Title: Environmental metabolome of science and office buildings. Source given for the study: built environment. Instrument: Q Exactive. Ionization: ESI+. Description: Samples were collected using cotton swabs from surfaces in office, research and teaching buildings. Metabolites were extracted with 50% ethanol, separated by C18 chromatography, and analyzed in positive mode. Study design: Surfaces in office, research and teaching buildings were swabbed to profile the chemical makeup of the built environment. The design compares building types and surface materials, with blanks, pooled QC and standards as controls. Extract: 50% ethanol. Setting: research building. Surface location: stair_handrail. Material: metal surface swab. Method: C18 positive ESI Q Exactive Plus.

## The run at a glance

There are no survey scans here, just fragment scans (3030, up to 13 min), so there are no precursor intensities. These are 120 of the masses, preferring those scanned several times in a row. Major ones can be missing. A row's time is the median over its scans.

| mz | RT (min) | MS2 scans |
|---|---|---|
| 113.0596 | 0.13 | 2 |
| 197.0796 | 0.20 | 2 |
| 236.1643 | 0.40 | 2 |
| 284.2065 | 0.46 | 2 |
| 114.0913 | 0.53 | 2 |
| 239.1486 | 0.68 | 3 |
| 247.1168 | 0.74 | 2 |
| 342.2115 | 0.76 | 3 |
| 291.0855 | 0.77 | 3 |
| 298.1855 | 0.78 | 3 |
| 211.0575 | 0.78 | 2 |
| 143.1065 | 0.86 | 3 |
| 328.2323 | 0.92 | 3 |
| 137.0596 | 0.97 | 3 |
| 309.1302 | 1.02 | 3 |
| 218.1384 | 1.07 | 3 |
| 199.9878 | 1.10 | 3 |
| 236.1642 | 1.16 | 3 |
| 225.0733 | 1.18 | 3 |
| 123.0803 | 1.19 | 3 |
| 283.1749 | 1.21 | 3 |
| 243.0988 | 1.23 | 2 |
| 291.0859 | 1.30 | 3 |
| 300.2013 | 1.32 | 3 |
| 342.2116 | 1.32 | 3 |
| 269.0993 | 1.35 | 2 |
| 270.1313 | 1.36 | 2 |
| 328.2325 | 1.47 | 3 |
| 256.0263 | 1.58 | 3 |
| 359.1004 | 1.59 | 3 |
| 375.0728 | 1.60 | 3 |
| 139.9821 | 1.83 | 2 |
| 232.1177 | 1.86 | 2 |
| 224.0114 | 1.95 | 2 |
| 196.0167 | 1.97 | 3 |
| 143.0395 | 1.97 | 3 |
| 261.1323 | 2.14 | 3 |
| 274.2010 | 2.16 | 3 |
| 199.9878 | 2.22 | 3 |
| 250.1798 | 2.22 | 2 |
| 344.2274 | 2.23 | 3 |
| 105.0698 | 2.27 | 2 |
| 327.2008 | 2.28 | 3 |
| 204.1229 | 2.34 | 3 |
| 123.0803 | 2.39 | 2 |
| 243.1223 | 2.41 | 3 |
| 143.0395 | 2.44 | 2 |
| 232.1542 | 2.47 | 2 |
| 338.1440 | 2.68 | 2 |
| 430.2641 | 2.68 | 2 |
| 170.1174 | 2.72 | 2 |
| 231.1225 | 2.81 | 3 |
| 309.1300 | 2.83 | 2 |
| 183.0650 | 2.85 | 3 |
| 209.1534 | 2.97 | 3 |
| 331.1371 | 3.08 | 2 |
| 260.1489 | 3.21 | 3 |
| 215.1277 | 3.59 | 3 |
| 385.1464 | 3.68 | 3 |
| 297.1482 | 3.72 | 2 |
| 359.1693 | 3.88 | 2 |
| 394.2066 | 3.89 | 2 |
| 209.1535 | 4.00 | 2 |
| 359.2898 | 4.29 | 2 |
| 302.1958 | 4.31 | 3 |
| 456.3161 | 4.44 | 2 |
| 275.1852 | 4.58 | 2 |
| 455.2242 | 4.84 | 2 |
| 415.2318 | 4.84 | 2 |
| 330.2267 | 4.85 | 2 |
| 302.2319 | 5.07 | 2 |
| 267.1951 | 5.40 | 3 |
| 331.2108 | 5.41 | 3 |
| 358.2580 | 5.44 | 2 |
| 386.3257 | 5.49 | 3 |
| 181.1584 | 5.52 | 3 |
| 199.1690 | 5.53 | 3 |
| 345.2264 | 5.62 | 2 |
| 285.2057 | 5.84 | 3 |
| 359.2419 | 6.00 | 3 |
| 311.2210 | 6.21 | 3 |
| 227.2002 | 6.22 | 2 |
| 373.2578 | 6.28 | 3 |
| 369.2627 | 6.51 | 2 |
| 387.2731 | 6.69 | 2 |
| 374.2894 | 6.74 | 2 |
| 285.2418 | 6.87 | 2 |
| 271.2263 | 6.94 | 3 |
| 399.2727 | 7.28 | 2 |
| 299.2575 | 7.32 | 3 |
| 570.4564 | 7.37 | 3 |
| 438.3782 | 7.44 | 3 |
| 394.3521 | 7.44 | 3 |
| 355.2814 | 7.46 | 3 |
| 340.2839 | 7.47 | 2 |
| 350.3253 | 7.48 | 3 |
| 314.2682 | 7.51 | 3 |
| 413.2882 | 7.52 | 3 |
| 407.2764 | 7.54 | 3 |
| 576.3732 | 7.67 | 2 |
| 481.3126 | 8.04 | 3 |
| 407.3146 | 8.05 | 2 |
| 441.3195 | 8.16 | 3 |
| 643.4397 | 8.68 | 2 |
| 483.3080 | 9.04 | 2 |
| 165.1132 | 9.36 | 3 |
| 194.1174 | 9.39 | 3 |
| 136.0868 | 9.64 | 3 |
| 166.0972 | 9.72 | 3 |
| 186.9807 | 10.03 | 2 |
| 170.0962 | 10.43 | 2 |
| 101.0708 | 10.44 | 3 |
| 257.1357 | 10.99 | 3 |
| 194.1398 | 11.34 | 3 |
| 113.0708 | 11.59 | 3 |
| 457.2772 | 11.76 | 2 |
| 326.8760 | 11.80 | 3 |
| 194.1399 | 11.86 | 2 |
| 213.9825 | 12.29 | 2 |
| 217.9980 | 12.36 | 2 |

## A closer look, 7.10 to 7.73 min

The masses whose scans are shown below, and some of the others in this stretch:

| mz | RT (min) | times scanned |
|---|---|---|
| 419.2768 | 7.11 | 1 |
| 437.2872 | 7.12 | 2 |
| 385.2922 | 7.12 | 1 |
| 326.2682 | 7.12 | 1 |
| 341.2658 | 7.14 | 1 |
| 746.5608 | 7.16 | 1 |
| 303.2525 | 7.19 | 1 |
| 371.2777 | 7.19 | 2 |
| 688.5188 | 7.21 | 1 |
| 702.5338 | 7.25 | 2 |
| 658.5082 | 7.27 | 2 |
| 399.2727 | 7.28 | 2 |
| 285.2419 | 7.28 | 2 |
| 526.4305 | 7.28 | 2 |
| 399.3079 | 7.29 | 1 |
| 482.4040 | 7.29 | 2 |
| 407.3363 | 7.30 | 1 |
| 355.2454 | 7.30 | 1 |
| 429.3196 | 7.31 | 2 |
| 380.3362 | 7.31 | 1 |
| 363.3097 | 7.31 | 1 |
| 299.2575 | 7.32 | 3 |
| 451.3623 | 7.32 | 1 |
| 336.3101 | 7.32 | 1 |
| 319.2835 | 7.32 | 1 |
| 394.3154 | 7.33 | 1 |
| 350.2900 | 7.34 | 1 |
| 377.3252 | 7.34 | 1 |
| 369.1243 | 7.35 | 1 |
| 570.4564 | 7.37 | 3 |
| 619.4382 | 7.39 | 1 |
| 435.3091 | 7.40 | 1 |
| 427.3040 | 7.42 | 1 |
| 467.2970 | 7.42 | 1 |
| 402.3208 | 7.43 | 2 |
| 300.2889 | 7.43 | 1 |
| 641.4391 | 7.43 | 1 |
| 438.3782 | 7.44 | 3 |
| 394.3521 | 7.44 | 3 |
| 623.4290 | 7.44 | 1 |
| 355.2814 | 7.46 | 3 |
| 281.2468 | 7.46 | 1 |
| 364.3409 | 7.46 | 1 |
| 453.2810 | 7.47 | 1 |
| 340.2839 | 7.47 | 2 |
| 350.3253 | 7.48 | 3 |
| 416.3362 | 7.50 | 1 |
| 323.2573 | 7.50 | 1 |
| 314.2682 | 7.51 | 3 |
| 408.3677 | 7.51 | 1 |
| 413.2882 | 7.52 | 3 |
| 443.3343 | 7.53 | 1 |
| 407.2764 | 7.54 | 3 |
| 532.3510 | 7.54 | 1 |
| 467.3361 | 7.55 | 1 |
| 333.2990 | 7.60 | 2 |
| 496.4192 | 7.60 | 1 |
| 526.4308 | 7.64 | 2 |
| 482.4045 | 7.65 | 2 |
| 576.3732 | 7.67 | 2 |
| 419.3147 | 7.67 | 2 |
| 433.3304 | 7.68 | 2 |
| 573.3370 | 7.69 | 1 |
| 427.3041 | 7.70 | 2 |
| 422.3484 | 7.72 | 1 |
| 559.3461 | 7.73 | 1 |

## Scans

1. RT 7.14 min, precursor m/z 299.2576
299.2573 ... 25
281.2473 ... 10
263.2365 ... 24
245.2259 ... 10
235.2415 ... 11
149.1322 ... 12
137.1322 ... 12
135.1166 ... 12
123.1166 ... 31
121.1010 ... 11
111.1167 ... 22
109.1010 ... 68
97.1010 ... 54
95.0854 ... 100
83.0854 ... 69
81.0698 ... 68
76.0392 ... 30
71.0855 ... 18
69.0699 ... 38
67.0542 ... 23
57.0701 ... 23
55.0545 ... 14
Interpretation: Ion C18H35O3+, likely [M+H]+ of C18H34O3; structure open. (p = 0.82).
Peaks:
m/z 55.0545 C4H7+
m/z 57.0701 C4H9+
m/z 67.0542 C5H7+
m/z 69.0699 C5H9+
m/z 71.0855 C5H11+
m/z 81.0698 C6H9+
m/z 83.0854 C6H11+
m/z 95.0854 C7H11+
m/z 97.1010 C7H13+
m/z 109.1010 C8H13+
m/z 111.1167 C8H15+
m/z 121.1010 C9H13+
m/z 123.1166 C9H15+
m/z 135.1166 C10H15+
m/z 137.1322 C10H17+
m/z 149.1322 C11H17+
m/z 235.2415 C17H31+
m/z 245.2259 C18H29+
m/z 263.2365 C18H31O+
m/z 281.2473 C18H33O2+
m/z 299.2573 C18H35O3+ precursor

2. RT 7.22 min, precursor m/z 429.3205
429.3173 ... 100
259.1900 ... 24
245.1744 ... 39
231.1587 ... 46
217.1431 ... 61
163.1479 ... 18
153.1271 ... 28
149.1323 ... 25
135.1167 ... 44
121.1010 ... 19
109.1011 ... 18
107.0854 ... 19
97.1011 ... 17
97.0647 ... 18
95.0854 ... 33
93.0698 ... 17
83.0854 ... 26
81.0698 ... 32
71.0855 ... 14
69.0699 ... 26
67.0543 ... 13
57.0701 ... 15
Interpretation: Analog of FA 18:1; mass difference +146.0579, +C6H10O4. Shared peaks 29, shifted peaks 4. Ion C24H45O6+, neutral C24H44O6. The link is tentative.
Peaks:
m/z 57.0701 C4H9+
m/z 67.0543 C5H7+
m/z 69.0699 C5H9+
m/z 71.0855 C5H11+
m/z 81.0698 C6H9+
m/z 83.0854 C6H11+
m/z 93.0698 C7H9+
m/z 95.0854 C7H11+
m/z 97.0647 C6H9O+
m/z 97.1011 C7H13+
m/z 107.0854 C8H11+
m/z 109.1011 C8H13+
m/z 121.1010 C9H13+
m/z 135.1167 C10H15+
m/z 149.1323 C11H17+
m/z 153.1271 C10H17O+
m/z 163.1479 C12H19+
m/z 217.1431 C11H21O4+
m/z 231.1587 C12H23O4+
m/z 429.3173 C24H45O6+ precursor

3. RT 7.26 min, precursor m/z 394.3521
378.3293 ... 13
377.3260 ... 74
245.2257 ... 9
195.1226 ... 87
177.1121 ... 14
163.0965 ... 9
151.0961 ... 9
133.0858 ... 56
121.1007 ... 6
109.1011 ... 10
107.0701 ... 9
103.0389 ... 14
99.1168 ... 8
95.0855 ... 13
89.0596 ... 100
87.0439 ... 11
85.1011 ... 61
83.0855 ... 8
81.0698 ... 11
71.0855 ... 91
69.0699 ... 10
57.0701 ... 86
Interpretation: Ion C21H48NO5+, likely [M+NH4]+ of C21H44O5; structure open. (p = 0.97).
Peaks:
m/z 57.0701 C4H9+
m/z 69.0699 C5H9+
m/z 71.0855 C5H11+
m/z 81.0698 C6H9+
m/z 83.0855 C6H11+
m/z 85.1011 C6H13+
m/z 87.0439 C4H7O2+
m/z 95.0855 C7H11+
m/z 99.1168 C7H15+
m/z 103.0389 C4H7O3+
m/z 107.0701 C4H11O3+
m/z 109.1011 C8H13+
m/z 121.1007 C9H13+
m/z 151.0961 C6H15O4+
m/z 163.0965 C7H15O4+
m/z 195.1226 C8H19O5+
m/z 377.3260 C21H45O5+

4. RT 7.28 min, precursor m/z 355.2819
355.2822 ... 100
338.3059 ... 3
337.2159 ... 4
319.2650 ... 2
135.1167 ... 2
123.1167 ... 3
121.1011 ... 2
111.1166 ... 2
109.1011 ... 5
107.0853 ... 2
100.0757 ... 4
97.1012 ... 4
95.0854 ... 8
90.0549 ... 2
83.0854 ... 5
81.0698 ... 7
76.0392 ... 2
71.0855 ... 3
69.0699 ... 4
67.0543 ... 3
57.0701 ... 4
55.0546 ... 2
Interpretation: Ion formula C21H39O4+; adduct and structure open. (p = 1.00).
Peaks:
m/z 55.0546 C4H7+
m/z 57.0701 C4H9+
m/z 67.0543 C5H7+
m/z 69.0699 C5H9+
m/z 71.0855 C5H11+
m/z 81.0698 C6H9+
m/z 83.0854 C6H11+
m/z 95.0854 C7H11+
m/z 97.1012 C7H13+
m/z 107.0853 C8H11+
m/z 109.1011 C8H13+
m/z 111.1166 C8H15+
m/z 121.1011 C9H13+
m/z 123.1167 C9H15+
m/z 135.1167 C10H15+
m/z 355.2822 C21H39O4+ precursor

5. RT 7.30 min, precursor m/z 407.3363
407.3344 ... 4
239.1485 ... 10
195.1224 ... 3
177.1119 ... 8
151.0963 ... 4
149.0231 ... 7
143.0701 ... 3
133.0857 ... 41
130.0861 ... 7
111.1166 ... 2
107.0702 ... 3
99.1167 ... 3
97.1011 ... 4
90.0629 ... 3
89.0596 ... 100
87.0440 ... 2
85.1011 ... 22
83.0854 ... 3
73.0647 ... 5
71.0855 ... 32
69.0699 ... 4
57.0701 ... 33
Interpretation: [M+H]+ of Laureth-5 (C22H46O6); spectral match. CCCCCCCCCCCCOCCOCCOCCOCCOCCO The spectrum does not place double bonds or branches.
Peaks:
m/z 57.0701 C4H9+
m/z 69.0699 C5H9+
m/z 71.0855 C5H11+
m/z 73.0647 C4H9O+
m/z 83.0854 C6H11+
m/z 85.1011 C6H13+
m/z 87.0440 C4H7O2+
m/z 97.1011 C7H13+
m/z 99.1167 C7H15+
m/z 111.1166 C8H15+
m/z 151.0963 C6H15O4+
m/z 195.1224 C8H19O5+
m/z 239.1485 C10H23O6+
m/z 407.3344 C22H47O6+ precursor

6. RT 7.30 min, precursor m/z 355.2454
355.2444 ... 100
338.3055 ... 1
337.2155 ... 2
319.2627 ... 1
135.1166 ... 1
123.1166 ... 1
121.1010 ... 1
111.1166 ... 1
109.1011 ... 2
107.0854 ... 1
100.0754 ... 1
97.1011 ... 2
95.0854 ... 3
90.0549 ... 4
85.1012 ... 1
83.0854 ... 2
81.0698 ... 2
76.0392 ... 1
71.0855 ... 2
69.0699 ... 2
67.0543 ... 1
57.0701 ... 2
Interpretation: Ion C18H36NaO5+, likely [M+Na]+ of C18H36O5; structure open. This ion alone may not settle the call. (p = 0.91).
Peaks:
m/z 57.0701 C4H9+
m/z 67.0543 C5H7+
m/z 69.0699 C5H9+
m/z 71.0855 C5H11+
m/z 81.0698 C6H9+
m/z 83.0854 C6H11+
m/z 85.1012 C6H13+
m/z 95.0854 C7H11+
m/z 97.1011 C7H13+
m/z 107.0854 C8H11+
m/z 109.1011 C8H13+
m/z 111.1166 C8H15+
m/z 121.1010 C9H13+
m/z 123.1166 C9H15+
m/z 135.1166 C10H15+
m/z 355.2444 C18H36NaO5+ precursor

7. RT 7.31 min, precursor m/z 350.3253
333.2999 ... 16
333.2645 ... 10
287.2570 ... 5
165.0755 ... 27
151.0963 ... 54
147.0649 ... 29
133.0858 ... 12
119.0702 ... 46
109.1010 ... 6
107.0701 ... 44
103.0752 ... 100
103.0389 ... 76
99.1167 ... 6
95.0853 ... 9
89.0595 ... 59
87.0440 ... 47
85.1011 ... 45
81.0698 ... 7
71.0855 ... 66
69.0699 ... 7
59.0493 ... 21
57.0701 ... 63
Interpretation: [M+NH4]+ of C19H40O4; a weak lead is 2-[2-(2-tridecoxyethoxy)ethoxy]ethanol, CCCCCCCCCCCCCOCCOCCOCCO or something close to it. (p = 0.51).
Structure candidates for C19H40O4 [M+NH4]+, most likely first:
2-[2-(2-tridecoxyethoxy)ethoxy]ethanol, CCCCCCCCCCCCCOCCOCCOCCO (0.36)
not listed (0.64)
Peaks:
m/z 57.0701 C4H9+
m/z 59.0493 C3H7O+
m/z 69.0699 C5H9+
m/z 71.0855 C5H11+
m/z 81.0698 C6H9+
m/z 85.1011 C6H13+
m/z 87.0440 C4H7O2+
m/z 95.0853 C7H11+
m/z 99.1167 C7H15+
m/z 103.0389 C4H7O3+
m/z 103.0752 C5H11O2+
m/z 107.0701 C4H11O3+
m/z 109.1010 C8H13+
m/z 119.0702 C5H11O3+
m/z 151.0963 C6H15O4+
m/z 287.2570 C17H35O3+
m/z 333.2999 C19H41O4+

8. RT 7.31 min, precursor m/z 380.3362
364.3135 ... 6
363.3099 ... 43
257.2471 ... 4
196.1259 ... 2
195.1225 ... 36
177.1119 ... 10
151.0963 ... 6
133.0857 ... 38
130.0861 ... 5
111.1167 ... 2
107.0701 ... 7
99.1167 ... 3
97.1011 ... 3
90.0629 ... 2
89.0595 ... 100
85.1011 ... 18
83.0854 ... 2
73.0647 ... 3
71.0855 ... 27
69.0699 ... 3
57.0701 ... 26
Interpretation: Likely 3,6,9,12-Tetraoxatetracosan-1-ol, CCCCCCCCCCCCOCCOCCOCCOCCO or a close isomer (C20H42O5, [M+NH4]+). (p = 0.81).
Peaks:
m/z 57.0701 C4H9+
m/z 71.0855 C5H11+
m/z 85.1011 C6H13+
m/z 107.0701 C4H11O3+
m/z 151.0963 C6H15O4+
m/z 195.1225 C8H19O5+
m/z 363.3099 C20H43O5+

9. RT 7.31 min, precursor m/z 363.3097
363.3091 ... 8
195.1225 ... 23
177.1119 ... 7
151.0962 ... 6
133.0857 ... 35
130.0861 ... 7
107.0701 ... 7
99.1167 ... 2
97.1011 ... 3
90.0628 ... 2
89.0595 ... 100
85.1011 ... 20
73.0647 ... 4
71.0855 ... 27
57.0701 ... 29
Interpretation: Comes out with scan 8, and the two masses fit one molecule, C20H42O5, as [M+NH4]+ there and [M+H]+ here. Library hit: 3,6,9,12-Tetraoxatetracosan-1-ol; C20H42O5; [M+H]+; CCCCCCCCCCCCOCCOCCOCCOCCO. Chain, branch and double-bond positions are not determined.
Peaks:
m/z 57.0701 C4H9+
m/z 71.0855 C5H11+
m/z 73.0647 C4H9O+
m/z 85.1011 C6H13+
m/z 97.1011 C7H13+
m/z 99.1167 C7H15+
m/z 107.0701 C4H11O3+
m/z 151.0962 C6H15O4+
m/z 195.1225 C8H19O5+
m/z 363.3091 C20H43O5+ precursor

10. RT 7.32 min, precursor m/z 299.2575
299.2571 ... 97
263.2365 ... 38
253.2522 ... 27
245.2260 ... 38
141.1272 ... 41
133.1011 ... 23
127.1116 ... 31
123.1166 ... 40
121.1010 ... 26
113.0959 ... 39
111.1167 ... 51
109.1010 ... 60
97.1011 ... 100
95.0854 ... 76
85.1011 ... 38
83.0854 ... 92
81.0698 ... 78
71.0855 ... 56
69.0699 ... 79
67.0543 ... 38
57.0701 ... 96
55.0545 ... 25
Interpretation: Ion formula C18H35O3+; adduct and structure open. (p = 1.00).
Peaks:
m/z 55.0545 C4H7+
m/z 57.0701 C4H9+
m/z 67.0543 C5H7+
m/z 69.0699 C5H9+
m/z 71.0855 C5H11+
m/z 81.0698 C6H9+
m/z 83.0854 C6H11+
m/z 85.1011 C6H13+
m/z 95.0854 C7H11+
m/z 97.1011 C7H13+
m/z 109.1010 C8H13+
m/z 111.1167 C8H15+
m/z 113.0959 C7H13O+
m/z 121.1010 C9H13+
m/z 123.1166 C9H15+
m/z 127.1116 C8H15O+
m/z 133.1011 C10H13+
m/z 141.1272 C9H17O+
m/z 245.2260 C18H29+
m/z 253.2522 C17H33O+
m/z 263.2365 C18H31O+
m/z 299.2571 C18H35O3+ precursor

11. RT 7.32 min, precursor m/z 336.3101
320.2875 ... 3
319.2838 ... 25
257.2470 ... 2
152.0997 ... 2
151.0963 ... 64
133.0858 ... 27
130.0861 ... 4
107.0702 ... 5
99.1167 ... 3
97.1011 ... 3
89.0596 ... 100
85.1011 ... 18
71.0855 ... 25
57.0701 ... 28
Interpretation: [M+NH4]+ of C18H38O4; a weak lead is Triethylene Glycol Monododecyl Ether, CCCCCCCCCCCCOCCOCCOCCO or something close to it. (p = 0.52).
Peaks:
m/z 57.0701 C4H9+
m/z 71.0855 C5H11+
m/z 85.1011 C6H13+
m/z 107.0702 C4H11O3+
m/z 151.0963 C6H15O4+
m/z 319.2838 C18H39O4+

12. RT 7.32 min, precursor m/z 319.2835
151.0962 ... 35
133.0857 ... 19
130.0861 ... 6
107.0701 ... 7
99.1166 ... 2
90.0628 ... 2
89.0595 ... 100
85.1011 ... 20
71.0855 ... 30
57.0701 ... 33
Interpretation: Comes out with scan 11, and together they fit one molecule, C18H38O4, as [M+NH4]+ there and [M+H]+ here. Triethylene Glycol Monododecyl Ether, C18H38O4, [M+H]+, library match (level 2). SMILES CCCCCCCCCCCCOCCOCCOCCO Branching and double-bond position are not determined by this spectrum.
Peaks:
m/z 57.0701 C4H9+
m/z 71.0855 C5H11+
m/z 85.1011 C6H13+
m/z 99.1166 C7H15+
m/z 107.0701 C4H11O3+
m/z 151.0962 C6H15O4+

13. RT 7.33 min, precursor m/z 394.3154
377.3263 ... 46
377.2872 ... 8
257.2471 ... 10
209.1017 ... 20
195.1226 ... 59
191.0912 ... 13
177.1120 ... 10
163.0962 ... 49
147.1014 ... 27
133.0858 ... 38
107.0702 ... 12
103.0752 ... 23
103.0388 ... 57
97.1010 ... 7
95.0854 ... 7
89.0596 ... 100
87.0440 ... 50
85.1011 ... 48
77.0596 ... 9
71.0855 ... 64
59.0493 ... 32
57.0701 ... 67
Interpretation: Ion C20H44NO6+, likely [M+NH4]+ of C20H40O6; structure open. (p = 0.89).
Structure candidates for C20H40O6 [M+NH4]+, most likely first:
2-[2-[2-(2-dodecoxyethoxy)ethoxy]ethoxy]acetic acid, CCCCCCCCCCCCOCCOCCOCCOCC(=O)O (0.37)
not listed (0.63)
Peaks:
m/z 57.0701 C4H9+
m/z 59.0493 C3H7O+
m/z 71.0855 C5H11+
m/z 77.0596 C3H9O2+
m/z 85.1011 C6H13+
m/z 87.0440 C4H7O2+
m/z 89.0596 C4H9O2+
m/z 95.0854 C7H11+
m/z 97.1010 C7H13+
m/z 103.0388 C4H7O3+
m/z 103.0752 C5H11O2+
m/z 107.0702 C4H11O3+
m/z 133.0858 C6H13O3+
m/z 147.1014 C7H15O3+
m/z 163.0962 C7H15O4+
m/z 177.1120 C8H17O4+
m/z 191.0912 C8H15O5+
m/z 195.1226 C8H19O5+
m/z 209.1017 C8H17O6+
m/z 257.2471 C16H33O2+

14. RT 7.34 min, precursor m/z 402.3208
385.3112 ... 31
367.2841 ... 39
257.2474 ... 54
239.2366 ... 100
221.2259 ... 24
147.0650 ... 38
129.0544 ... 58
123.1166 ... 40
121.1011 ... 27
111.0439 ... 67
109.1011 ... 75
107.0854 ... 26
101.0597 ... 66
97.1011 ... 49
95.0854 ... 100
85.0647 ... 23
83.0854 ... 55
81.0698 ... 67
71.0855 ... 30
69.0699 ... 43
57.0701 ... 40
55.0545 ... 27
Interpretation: Ion C22H44NO5+, likely [M+NH4]+ of C22H40O5; structure open. (p = 0.99).
Peaks:
m/z 55.0545 C4H7+
m/z 57.0701 C4H9+
m/z 69.0699 C5H9+
m/z 71.0855 C5H11+
m/z 81.0698 C6H9+
m/z 83.0854 C6H11+
m/z 85.0647 C5H9O+
m/z 95.0854 C7H11+
m/z 97.1011 C7H13+
m/z 101.0597 C5H9O2+
m/z 107.0854 C8H11+
m/z 109.1011 C8H13+
m/z 111.0439 C6H7O2+
m/z 121.1011 C9H13+
m/z 123.1166 C9H15+
m/z 129.0544 C6H9O3+
m/z 147.0650 C6H11O4+
m/z 221.2259 C16H29+
m/z 239.2366 C16H31O+
m/z 257.2474 C16H33O2+
m/z 367.2841 C22H39O4+

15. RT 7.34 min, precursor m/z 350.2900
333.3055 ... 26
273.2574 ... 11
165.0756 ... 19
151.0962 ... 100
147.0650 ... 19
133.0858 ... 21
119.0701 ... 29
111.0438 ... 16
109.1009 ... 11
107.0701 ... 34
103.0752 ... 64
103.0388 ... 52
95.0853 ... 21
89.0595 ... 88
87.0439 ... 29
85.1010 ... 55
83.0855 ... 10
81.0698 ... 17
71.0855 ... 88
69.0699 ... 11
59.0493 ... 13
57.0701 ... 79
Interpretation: Appears at about the same time as scan 6, and the two masses fit one molecule, C18H36O5, as [M+Na]+ there and [M+NH4]+ here. The ion is then C18H40NO5+.
Peaks:
m/z 57.0701 C4H9+
m/z 59.0493 C3H7O+
m/z 69.0699 C5H9+
m/z 71.0855 C5H11+
m/z 81.0698 C6H9+
m/z 83.0855 C6H11+
m/z 85.1010 C6H13+
m/z 87.0439 C4H7O2+
m/z 95.0853 C7H11+
m/z 103.0388 C4H7O3+
m/z 103.0752 C5H11O2+
m/z 107.0701 C4H11O3+
m/z 109.1009 C8H13+
m/z 111.0438 C6H7O2+
m/z 119.0701 C5H11O3+
m/z 147.0650 C6H11O4+
m/z 151.0962 C6H15O4+
m/z 165.0756 C6H13O5+

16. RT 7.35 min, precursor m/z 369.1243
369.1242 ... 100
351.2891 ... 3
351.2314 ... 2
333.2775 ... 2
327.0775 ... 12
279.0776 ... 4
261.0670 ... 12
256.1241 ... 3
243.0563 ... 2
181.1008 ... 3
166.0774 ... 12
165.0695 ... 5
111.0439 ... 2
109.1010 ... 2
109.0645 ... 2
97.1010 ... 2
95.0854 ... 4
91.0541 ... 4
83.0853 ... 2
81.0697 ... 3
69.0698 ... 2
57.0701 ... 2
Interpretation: Ion C21H22O4P+, likely [M+H]+ of C21H21O4P; structure open. (p = 0.94).
Peaks:
m/z 57.0701 C4H9+
m/z 69.0698 C5H9+
m/z 81.0697 C6H9+
m/z 83.0853 C6H11+
m/z 91.0541 C7H7+
m/z 95.0854 C7H11+
m/z 97.1010 C7H13+
m/z 109.0645 C7H9O+
m/z 109.1010 C8H13+
m/z 165.0695 C13H9+
m/z 166.0774 C13H10+•
m/z 181.1008 C14H13+
m/z 256.1241 C20H16+•
m/z 261.0670 C14H14O3P+
m/z 279.0776 C14H16O4P+
m/z 327.0775 C18H16O4P+
m/z 369.1242 C21H22O4P+ precursor

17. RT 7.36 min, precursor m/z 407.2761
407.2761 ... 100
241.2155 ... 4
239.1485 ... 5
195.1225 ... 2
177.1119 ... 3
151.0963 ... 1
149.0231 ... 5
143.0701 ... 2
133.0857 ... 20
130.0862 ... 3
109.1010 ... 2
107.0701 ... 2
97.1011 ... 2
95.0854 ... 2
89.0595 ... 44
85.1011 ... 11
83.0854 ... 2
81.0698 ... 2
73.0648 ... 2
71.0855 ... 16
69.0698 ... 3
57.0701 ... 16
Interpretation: Ion C22H40NaO5+, likely [M+Na]+ of C22H40O5; structure open. This ion alone may not settle the call. (p = 0.92).
Peaks:
m/z 57.0701 C4H9+
m/z 69.0698 C5H9+
m/z 71.0855 C5H11+
m/z 73.0648 C4H9O+
m/z 81.0698 C6H9+
m/z 83.0854 C6H11+
m/z 85.1011 C6H13+
m/z 95.0854 C7H11+
m/z 97.1011 C7H13+
m/z 107.0701 C4H11O3+
m/z 241.2155 C15H29O2+
m/z 407.2761 C22H40NaO5+ precursor

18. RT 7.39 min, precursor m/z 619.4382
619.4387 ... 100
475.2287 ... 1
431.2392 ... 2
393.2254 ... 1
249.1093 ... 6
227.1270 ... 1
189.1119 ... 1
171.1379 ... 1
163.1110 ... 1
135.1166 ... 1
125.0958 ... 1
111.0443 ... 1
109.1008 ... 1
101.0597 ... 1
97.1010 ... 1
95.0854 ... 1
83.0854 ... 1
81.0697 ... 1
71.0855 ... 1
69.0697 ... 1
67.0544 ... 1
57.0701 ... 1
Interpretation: Ion C31H64NaO10+, likely [M+Na]+ of C31H64O10; structure open. This ion alone may not settle the call. (p = 0.90).
Peaks:
m/z 57.0701 C4H9+
m/z 67.0544 C5H7+
m/z 69.0697 C5H9+
m/z 71.0855 C5H11+
m/z 81.0697 C6H9+
m/z 83.0854 C6H11+
m/z 95.0854 C7H11+
m/z 97.1010 C7H13+
m/z 101.0597 C5H9O2+
m/z 109.1008 C8H13+
m/z 111.0443 C6H7O2+
m/z 125.0958 C8H13O+
m/z 135.1166 C10H15+
m/z 163.1110 C11H15O+
m/z 171.1379 C10H19O2+
m/z 189.1119 C9H17O4+
m/z 227.1270 C12H19O4+
m/z 619.4387 C31H64NaO10+ precursor

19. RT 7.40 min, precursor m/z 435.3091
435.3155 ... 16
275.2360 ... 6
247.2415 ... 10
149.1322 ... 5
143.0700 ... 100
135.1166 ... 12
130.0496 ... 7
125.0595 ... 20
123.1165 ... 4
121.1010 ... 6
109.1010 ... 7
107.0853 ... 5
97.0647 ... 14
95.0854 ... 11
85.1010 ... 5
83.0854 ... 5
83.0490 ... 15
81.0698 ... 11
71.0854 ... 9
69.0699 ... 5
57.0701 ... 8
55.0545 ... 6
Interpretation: Ion formula C26H43O5+; adduct and structure open. (p = 0.99).
Peaks:
m/z 55.0545 C4H7+
m/z 57.0701 C4H9+
m/z 69.0699 C5H9+
m/z 71.0854 C5H11+
m/z 81.0698 C6H9+
m/z 83.0490 C5H7O+
m/z 83.0854 C6H11+
m/z 85.1010 C6H13+
m/z 95.0854 C7H11+
m/z 97.0647 C6H9O+
m/z 107.0853 C8H11+
m/z 109.1010 C8H13+
m/z 121.1010 C9H13+
m/z 123.1165 C9H15+
m/z 125.0595 C7H9O2+
m/z 135.1166 C10H15+
m/z 143.0700 C7H11O3+
m/z 149.1322 C11H17+
m/z 247.2415 C18H31+
m/z 275.2360 C19H31O+

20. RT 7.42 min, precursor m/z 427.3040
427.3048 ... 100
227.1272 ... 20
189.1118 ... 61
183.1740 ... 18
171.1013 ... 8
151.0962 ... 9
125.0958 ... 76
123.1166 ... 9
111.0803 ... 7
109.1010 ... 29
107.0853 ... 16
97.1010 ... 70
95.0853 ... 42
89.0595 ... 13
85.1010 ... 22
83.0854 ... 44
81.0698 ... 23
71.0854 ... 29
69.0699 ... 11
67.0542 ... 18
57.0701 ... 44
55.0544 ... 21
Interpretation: Tentative formulas, best first: C24H43O6+ 0.85. The first would be C24H42O6 as [M+H]+. If C24H43O6+: fragment formulas: 227.1272 C12H19O4+, 189.1118 C9H17O4+, 183.1740 C12H23O+, 171.1013 C9H15O3+, 151.0962 C6H15O4+, 125.0958 C8H13O+, 123.1166 C9H15+, 111.0803 C7H11O+, 109.1010 C8H13+, 107.0853 C8H11+, 97.1010 C7H13+, 95.0853 C7H11+, 85.1010 C6H13+, 83.0854 C6H11+, 81.0698 C6H9+, 71.0854 C5H11+, 69.0699 C5H9+, 67.0542 C5H7+, 57.0701 C4H9+, 55.0544 C4H7+. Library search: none.

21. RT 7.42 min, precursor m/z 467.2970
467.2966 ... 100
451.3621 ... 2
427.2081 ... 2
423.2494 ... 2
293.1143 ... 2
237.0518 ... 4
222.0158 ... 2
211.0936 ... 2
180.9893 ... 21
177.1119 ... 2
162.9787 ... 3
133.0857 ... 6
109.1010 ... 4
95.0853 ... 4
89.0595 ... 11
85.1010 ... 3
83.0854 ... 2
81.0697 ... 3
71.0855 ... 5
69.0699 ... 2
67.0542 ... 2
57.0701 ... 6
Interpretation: Low-mass fragments fit 133.0857 C6H13O3+, 109.1010 C8H13+, 95.0853 C7H11+, 89.0595 C4H9O2+, 85.1010 C6H13+, 83.0854 C6H11+, 81.0697 C6H9+, 71.0855 C5H11+, 69.0699 C5H9+, 67.0542 C5H7+, 57.0701 C4H9+. Commonly read as 133.0857 (polyethylene glycol unit), 89.0595 (polyethylene glycol unit), though other structures fit. Tentative formulas, best first: C24H44NaO7+ 0.17. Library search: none.

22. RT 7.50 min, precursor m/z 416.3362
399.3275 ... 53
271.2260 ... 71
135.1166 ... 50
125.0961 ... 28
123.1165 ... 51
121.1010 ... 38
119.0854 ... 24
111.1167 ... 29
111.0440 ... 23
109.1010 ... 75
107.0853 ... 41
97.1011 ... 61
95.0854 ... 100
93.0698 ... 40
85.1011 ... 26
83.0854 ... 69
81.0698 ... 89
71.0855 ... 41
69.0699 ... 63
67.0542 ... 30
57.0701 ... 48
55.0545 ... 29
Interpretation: Tentative composition C23H46NO5+. This spectrum alone may not be enough to confirm it. (p = 0.68).
Peaks:
m/z 55.0545 C4H7+
m/z 57.0701 C4H9+
m/z 67.0542 C5H7+
m/z 69.0699 C5H9+
m/z 71.0855 C5H11+
m/z 81.0698 C6H9+
m/z 83.0854 C6H11+
m/z 85.1011 C6H13+
m/z 93.0698 C7H9+
m/z 95.0854 C7H11+
m/z 97.1011 C7H13+
m/z 107.0853 C8H11+
m/z 109.1010 C8H13+
m/z 111.0440 C6H7O2+
m/z 111.1167 C8H15+
m/z 119.0854 C9H11+
m/z 121.1010 C9H13+
m/z 123.1165 C9H15+
m/z 125.0961 C8H13O+
m/z 135.1166 C10H15+
m/z 271.2260 C16H31O3+

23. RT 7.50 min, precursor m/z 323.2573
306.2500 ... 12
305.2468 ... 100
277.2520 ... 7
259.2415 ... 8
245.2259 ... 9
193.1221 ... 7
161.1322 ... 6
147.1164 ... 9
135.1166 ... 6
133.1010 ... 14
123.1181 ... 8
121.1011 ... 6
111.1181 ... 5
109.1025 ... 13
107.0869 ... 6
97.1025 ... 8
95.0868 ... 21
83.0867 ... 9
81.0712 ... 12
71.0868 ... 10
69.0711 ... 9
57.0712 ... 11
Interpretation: Ion formula C20H35O3+; adduct and structure open. (p = 1.00).
Peaks:
m/z 121.1011 C9H13+
m/z 133.1010 C10H13+
m/z 135.1166 C10H15+
m/z 147.1164 C11H15+
m/z 161.1322 C12H17+
m/z 193.1221 C12H17O2+
m/z 245.2259 C18H29+
m/z 259.2415 C19H31+
m/z 277.2520 C19H33O+
m/z 305.2468 C20H33O2+

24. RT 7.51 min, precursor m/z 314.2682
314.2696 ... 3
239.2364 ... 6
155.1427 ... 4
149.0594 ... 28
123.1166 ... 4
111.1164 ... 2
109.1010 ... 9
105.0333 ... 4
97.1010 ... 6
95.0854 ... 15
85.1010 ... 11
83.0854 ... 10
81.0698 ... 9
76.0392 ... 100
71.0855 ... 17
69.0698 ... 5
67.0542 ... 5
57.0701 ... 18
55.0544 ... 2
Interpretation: C18H35NO3, seen as [M+H]+. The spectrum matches N-palmitoylglycine, CCCCCCCCCCCCCCCC(=O)NCC(=O)O (MSI level 2). Chain, branch and double-bond positions are not determined.
Peaks:
m/z 55.0544 C4H7+
m/z 57.0701 C4H9+
m/z 67.0542 C5H7+
m/z 69.0698 C5H9+
m/z 71.0855 C5H11+
m/z 76.0392 C2H6NO2+
m/z 81.0698 C6H9+
m/z 83.0854 C6H11+
m/z 85.1010 C6H13+
m/z 95.0854 C7H11+
m/z 97.1010 C7H13+
m/z 109.1010 C8H13+
m/z 123.1166 C9H15+
m/z 314.2696 C18H36NO3+ precursor

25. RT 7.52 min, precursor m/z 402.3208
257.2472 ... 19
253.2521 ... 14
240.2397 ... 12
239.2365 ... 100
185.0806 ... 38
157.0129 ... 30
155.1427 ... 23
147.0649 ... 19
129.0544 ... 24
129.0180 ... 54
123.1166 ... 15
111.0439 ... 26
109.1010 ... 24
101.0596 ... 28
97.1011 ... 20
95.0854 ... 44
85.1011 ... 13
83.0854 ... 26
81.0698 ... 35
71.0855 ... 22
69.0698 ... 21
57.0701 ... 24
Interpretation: Ion C22H44NO5+, likely [M+NH4]+ of C22H40O5; structure open. (p = 0.96).
Peaks:
m/z 57.0701 C4H9+
m/z 69.0698 C5H9+
m/z 71.0855 C5H11+
m/z 81.0698 C6H9+
m/z 83.0854 C6H11+
m/z 85.1011 C6H13+
m/z 95.0854 C7H11+
m/z 97.1011 C7H13+
m/z 101.0596 C5H9O2+
m/z 109.1010 C8H13+
m/z 111.0439 C6H7O2+
m/z 123.1166 C9H15+
m/z 129.0180 C5H5O4+
m/z 129.0544 C6H9O3+
m/z 147.0649 C6H11O4+
m/z 155.1427 C10H19O+
m/z 185.0806 C9H13O4+
m/z 239.2365 C16H31O+
m/z 253.2521 C17H33O+
m/z 257.2472 C16H33O2+

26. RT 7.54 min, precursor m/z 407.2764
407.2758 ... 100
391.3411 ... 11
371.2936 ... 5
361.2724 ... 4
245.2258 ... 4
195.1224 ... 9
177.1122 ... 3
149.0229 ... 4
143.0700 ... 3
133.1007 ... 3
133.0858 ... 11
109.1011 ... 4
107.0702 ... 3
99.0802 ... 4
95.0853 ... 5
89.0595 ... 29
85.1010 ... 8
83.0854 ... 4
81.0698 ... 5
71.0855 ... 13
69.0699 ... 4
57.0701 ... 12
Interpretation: Ion formula C22H40NaO5+; adduct and structure open. This ion alone may not settle the call. (p = 0.98).
Peaks:
m/z 57.0701 C4H9+
m/z 69.0699 C5H9+
m/z 71.0855 C5H11+
m/z 81.0698 C6H9+
m/z 83.0854 C6H11+
m/z 85.1010 C6H13+
m/z 95.0853 C7H11+
m/z 99.0802 C6H11O+
m/z 107.0702 C4H11O3+
m/z 109.1011 C8H13+
m/z 133.1007 C10H13+
m/z 143.0700 C7H11O3+
m/z 195.1224 C8H19O5+
m/z 245.2258 C18H29+
m/z 407.2758 C22H40NaO5+ precursor

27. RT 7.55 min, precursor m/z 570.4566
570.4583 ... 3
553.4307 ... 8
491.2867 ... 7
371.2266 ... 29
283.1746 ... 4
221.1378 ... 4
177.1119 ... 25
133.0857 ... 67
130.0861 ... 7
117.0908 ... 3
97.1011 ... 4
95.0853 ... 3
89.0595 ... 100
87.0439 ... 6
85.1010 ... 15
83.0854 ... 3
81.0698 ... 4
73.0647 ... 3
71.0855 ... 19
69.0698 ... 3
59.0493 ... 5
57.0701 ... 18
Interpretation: Ion formula C29H64NO9+; adduct and structure open. (p = 1.00).
Peaks:
m/z 57.0701 C4H9+
m/z 59.0493 C3H7O+
m/z 71.0855 C5H11+
m/z 85.1010 C6H13+
m/z 87.0439 C4H7O2+
m/z 89.0595 C4H9O2+
m/z 133.0857 C6H13O3+
m/z 177.1119 C8H17O4+
m/z 221.1378 C10H21O5+
m/z 371.2266 C16H35O9+
m/z 553.4307 C29H61O9+
m/z 570.4583 C29H64NO9+ precursor

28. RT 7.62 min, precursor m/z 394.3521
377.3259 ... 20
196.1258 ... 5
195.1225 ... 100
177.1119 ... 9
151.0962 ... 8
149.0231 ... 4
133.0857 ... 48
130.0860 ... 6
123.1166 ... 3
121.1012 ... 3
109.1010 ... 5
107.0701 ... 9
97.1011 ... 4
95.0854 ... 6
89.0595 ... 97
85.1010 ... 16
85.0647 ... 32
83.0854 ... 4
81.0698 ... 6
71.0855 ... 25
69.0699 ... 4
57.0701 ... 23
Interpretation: Ion C21H48NO5+, likely [M+NH4]+ of C21H44O5; structure open. (p = 0.97).
Peaks:
m/z 57.0701 C4H9+
m/z 71.0855 C5H11+
m/z 81.0698 C6H9+
m/z 85.0647 C5H9O+
m/z 85.1010 C6H13+
m/z 95.0854 C7H11+
m/z 107.0701 C4H11O3+
m/z 109.1010 C8H13+
m/z 151.0962 C6H15O4+
m/z 195.1225 C8H19O5+
m/z 377.3259 C21H45O5+

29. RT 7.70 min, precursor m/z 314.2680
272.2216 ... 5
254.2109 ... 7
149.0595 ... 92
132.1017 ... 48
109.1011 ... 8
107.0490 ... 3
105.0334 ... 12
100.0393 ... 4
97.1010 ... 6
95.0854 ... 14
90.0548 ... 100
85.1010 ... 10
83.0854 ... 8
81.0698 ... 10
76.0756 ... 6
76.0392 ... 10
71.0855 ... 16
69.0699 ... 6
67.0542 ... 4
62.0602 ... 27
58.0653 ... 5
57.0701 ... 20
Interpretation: Ion formula C18H36NO3+; adduct and structure open. (p = 0.99).
Peaks:
m/z 57.0701 C4H9+
m/z 58.0653 C3H8N+
m/z 62.0602 C2H8NO+
m/z 67.0542 C5H7+
m/z 69.0699 C5H9+
m/z 71.0855 C5H11+
m/z 76.0392 C2H6NO2+
m/z 76.0756 C3H10NO+
m/z 81.0698 C6H9+
m/z 83.0854 C6H11+
m/z 85.1010 C6H13+
m/z 90.0548 C3H8NO2+
m/z 95.0854 C7H11+
m/z 97.1010 C7H13+
m/z 105.0334 C7H5O+
m/z 109.1011 C8H13+
m/z 132.1017 C6H14NO2+
m/z 254.2109 C15H28NO2+
m/z 272.2216 C15H30NO3+

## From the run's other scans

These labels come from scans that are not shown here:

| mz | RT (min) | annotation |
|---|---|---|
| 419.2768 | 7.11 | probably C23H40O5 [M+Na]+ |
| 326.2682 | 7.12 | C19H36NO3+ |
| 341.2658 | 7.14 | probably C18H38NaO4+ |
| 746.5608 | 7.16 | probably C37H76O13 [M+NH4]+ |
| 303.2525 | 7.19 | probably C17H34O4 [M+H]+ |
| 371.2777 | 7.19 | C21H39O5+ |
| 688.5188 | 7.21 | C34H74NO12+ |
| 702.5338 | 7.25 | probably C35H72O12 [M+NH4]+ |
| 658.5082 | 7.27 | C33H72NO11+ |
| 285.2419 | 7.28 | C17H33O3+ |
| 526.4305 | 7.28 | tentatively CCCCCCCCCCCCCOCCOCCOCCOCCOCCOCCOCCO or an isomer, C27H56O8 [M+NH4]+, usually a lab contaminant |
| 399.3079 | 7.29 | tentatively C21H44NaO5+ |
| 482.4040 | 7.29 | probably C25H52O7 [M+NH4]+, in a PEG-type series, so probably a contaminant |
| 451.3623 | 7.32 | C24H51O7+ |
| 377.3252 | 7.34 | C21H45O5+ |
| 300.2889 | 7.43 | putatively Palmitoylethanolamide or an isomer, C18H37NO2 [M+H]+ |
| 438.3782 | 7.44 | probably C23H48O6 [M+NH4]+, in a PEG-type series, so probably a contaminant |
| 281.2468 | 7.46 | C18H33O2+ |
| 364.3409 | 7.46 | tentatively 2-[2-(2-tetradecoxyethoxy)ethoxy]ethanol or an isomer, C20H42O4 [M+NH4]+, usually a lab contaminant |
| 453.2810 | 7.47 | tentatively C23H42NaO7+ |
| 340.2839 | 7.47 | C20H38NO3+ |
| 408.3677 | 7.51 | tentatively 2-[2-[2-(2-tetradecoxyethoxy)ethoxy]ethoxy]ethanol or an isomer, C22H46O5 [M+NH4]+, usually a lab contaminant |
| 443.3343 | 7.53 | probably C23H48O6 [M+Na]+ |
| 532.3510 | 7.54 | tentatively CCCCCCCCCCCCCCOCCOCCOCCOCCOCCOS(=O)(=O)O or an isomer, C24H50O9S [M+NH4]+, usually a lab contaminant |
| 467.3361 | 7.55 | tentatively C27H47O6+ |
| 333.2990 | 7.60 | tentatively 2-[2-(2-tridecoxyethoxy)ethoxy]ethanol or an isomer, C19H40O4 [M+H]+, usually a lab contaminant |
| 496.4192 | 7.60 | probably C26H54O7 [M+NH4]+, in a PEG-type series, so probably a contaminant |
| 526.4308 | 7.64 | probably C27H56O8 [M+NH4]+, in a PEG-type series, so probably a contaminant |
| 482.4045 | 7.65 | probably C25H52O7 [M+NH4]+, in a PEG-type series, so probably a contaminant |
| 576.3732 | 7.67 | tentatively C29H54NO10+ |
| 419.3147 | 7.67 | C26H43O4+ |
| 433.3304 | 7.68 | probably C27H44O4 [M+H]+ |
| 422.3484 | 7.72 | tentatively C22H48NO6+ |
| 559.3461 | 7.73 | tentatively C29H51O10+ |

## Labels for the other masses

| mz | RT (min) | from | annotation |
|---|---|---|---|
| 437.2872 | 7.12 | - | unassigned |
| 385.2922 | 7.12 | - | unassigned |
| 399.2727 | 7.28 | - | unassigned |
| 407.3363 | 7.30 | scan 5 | putatively Laureth-5 or an isomer, C22H46O6 [M+H]+, usually a lab contaminant |
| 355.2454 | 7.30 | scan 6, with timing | probably [M+Na]+ of the molecule that gives 350.2900 (C18H36O5) |
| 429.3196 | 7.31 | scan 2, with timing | C24H45O6+, though it may just be [M+Na]+ of the molecule that gives 407.3363 (putatively Laureth-5 or an isomer), usually a lab contaminant |
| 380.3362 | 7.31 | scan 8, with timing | probably [M+NH4]+ of the molecule that gives 363.3097 (putatively 3,6,9,12-Tetraoxatetracosan-1-ol or an isomer), usually a lab contaminant |
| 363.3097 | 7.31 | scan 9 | putatively 3,6,9,12-Tetraoxatetracosan-1-ol or an isomer, C20H42O5 [M+H]+, usually a lab contaminant |
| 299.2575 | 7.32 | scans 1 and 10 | probably C18H34O3 [M+H]+ |
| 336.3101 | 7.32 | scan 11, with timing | probably [M+NH4]+ of the molecule that gives 319.2835 (putatively Triethylene Glycol Monododecyl Ether or an isomer), usually a lab contaminant |
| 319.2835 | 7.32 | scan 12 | putatively Triethylene Glycol Monododecyl Ether or an isomer, C18H38O4 [M+H]+, usually a lab contaminant |
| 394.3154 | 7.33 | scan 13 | probably C20H40O6 [M+NH4]+ |
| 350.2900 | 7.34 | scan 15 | probably C18H36O5 [M+NH4]+ |
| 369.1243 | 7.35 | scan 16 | probably C21H21O4P [M+H]+ |
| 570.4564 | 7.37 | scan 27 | C29H64NO9+, in a PEG-type series, so probably a contaminant |
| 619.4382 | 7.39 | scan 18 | probably C31H64O10 [M+Na]+ |
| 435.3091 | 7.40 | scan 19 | C26H43O5+ |
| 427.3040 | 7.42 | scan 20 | unassigned |
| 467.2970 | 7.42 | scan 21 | unassigned |
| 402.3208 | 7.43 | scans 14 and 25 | probably C22H40O5 [M+NH4]+ |
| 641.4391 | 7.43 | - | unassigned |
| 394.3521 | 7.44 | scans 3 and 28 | probably C21H44O5 [M+NH4]+, in a PEG-type series, so probably a contaminant |
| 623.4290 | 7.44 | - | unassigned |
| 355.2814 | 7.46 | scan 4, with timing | C21H39O4+, though it may just be [M+Na]+ of the molecule that gives 350.3253 (tentatively 2-[2-(2-tridecoxyethoxy)ethoxy]ethanol or an isomer), usually a lab contaminant |
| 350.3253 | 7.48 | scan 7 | tentatively 2-[2-(2-tridecoxyethoxy)ethoxy]ethanol or an isomer, C19H40O4 [M+NH4]+, usually a lab contaminant |
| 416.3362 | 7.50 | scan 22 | tentatively C23H46NO5+ |
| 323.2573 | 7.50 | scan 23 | C20H35O3+ |
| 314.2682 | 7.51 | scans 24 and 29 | putatively N-palmitoylglycine or an isomer, C18H35NO3 [M+H]+ |
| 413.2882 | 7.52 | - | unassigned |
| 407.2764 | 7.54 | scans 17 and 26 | probably C22H40O5 [M+Na]+ |
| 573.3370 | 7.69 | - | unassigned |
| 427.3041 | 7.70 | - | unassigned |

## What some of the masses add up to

- At 7.31 min, 2 masses probably come from one molecule, putatively 3,6,9,12-Tetraoxatetracosan-1-ol or an isomer (C20H42O5), usually a lab contaminant: 363.3097 [M+H]+ and 380.3362 [M+NH4]+.
- At 7.32 min, 2 masses probably come from one molecule, putatively Triethylene Glycol Monododecyl Ether or an isomer (C18H38O4), usually a lab contaminant: 319.2835 [M+H]+ and 336.3101 [M+NH4]+.
- At 7.34 min, 2 masses probably come from one molecule, C18H36O5: 350.2900 [M+NH4]+ and 355.2454 [M+Na]+.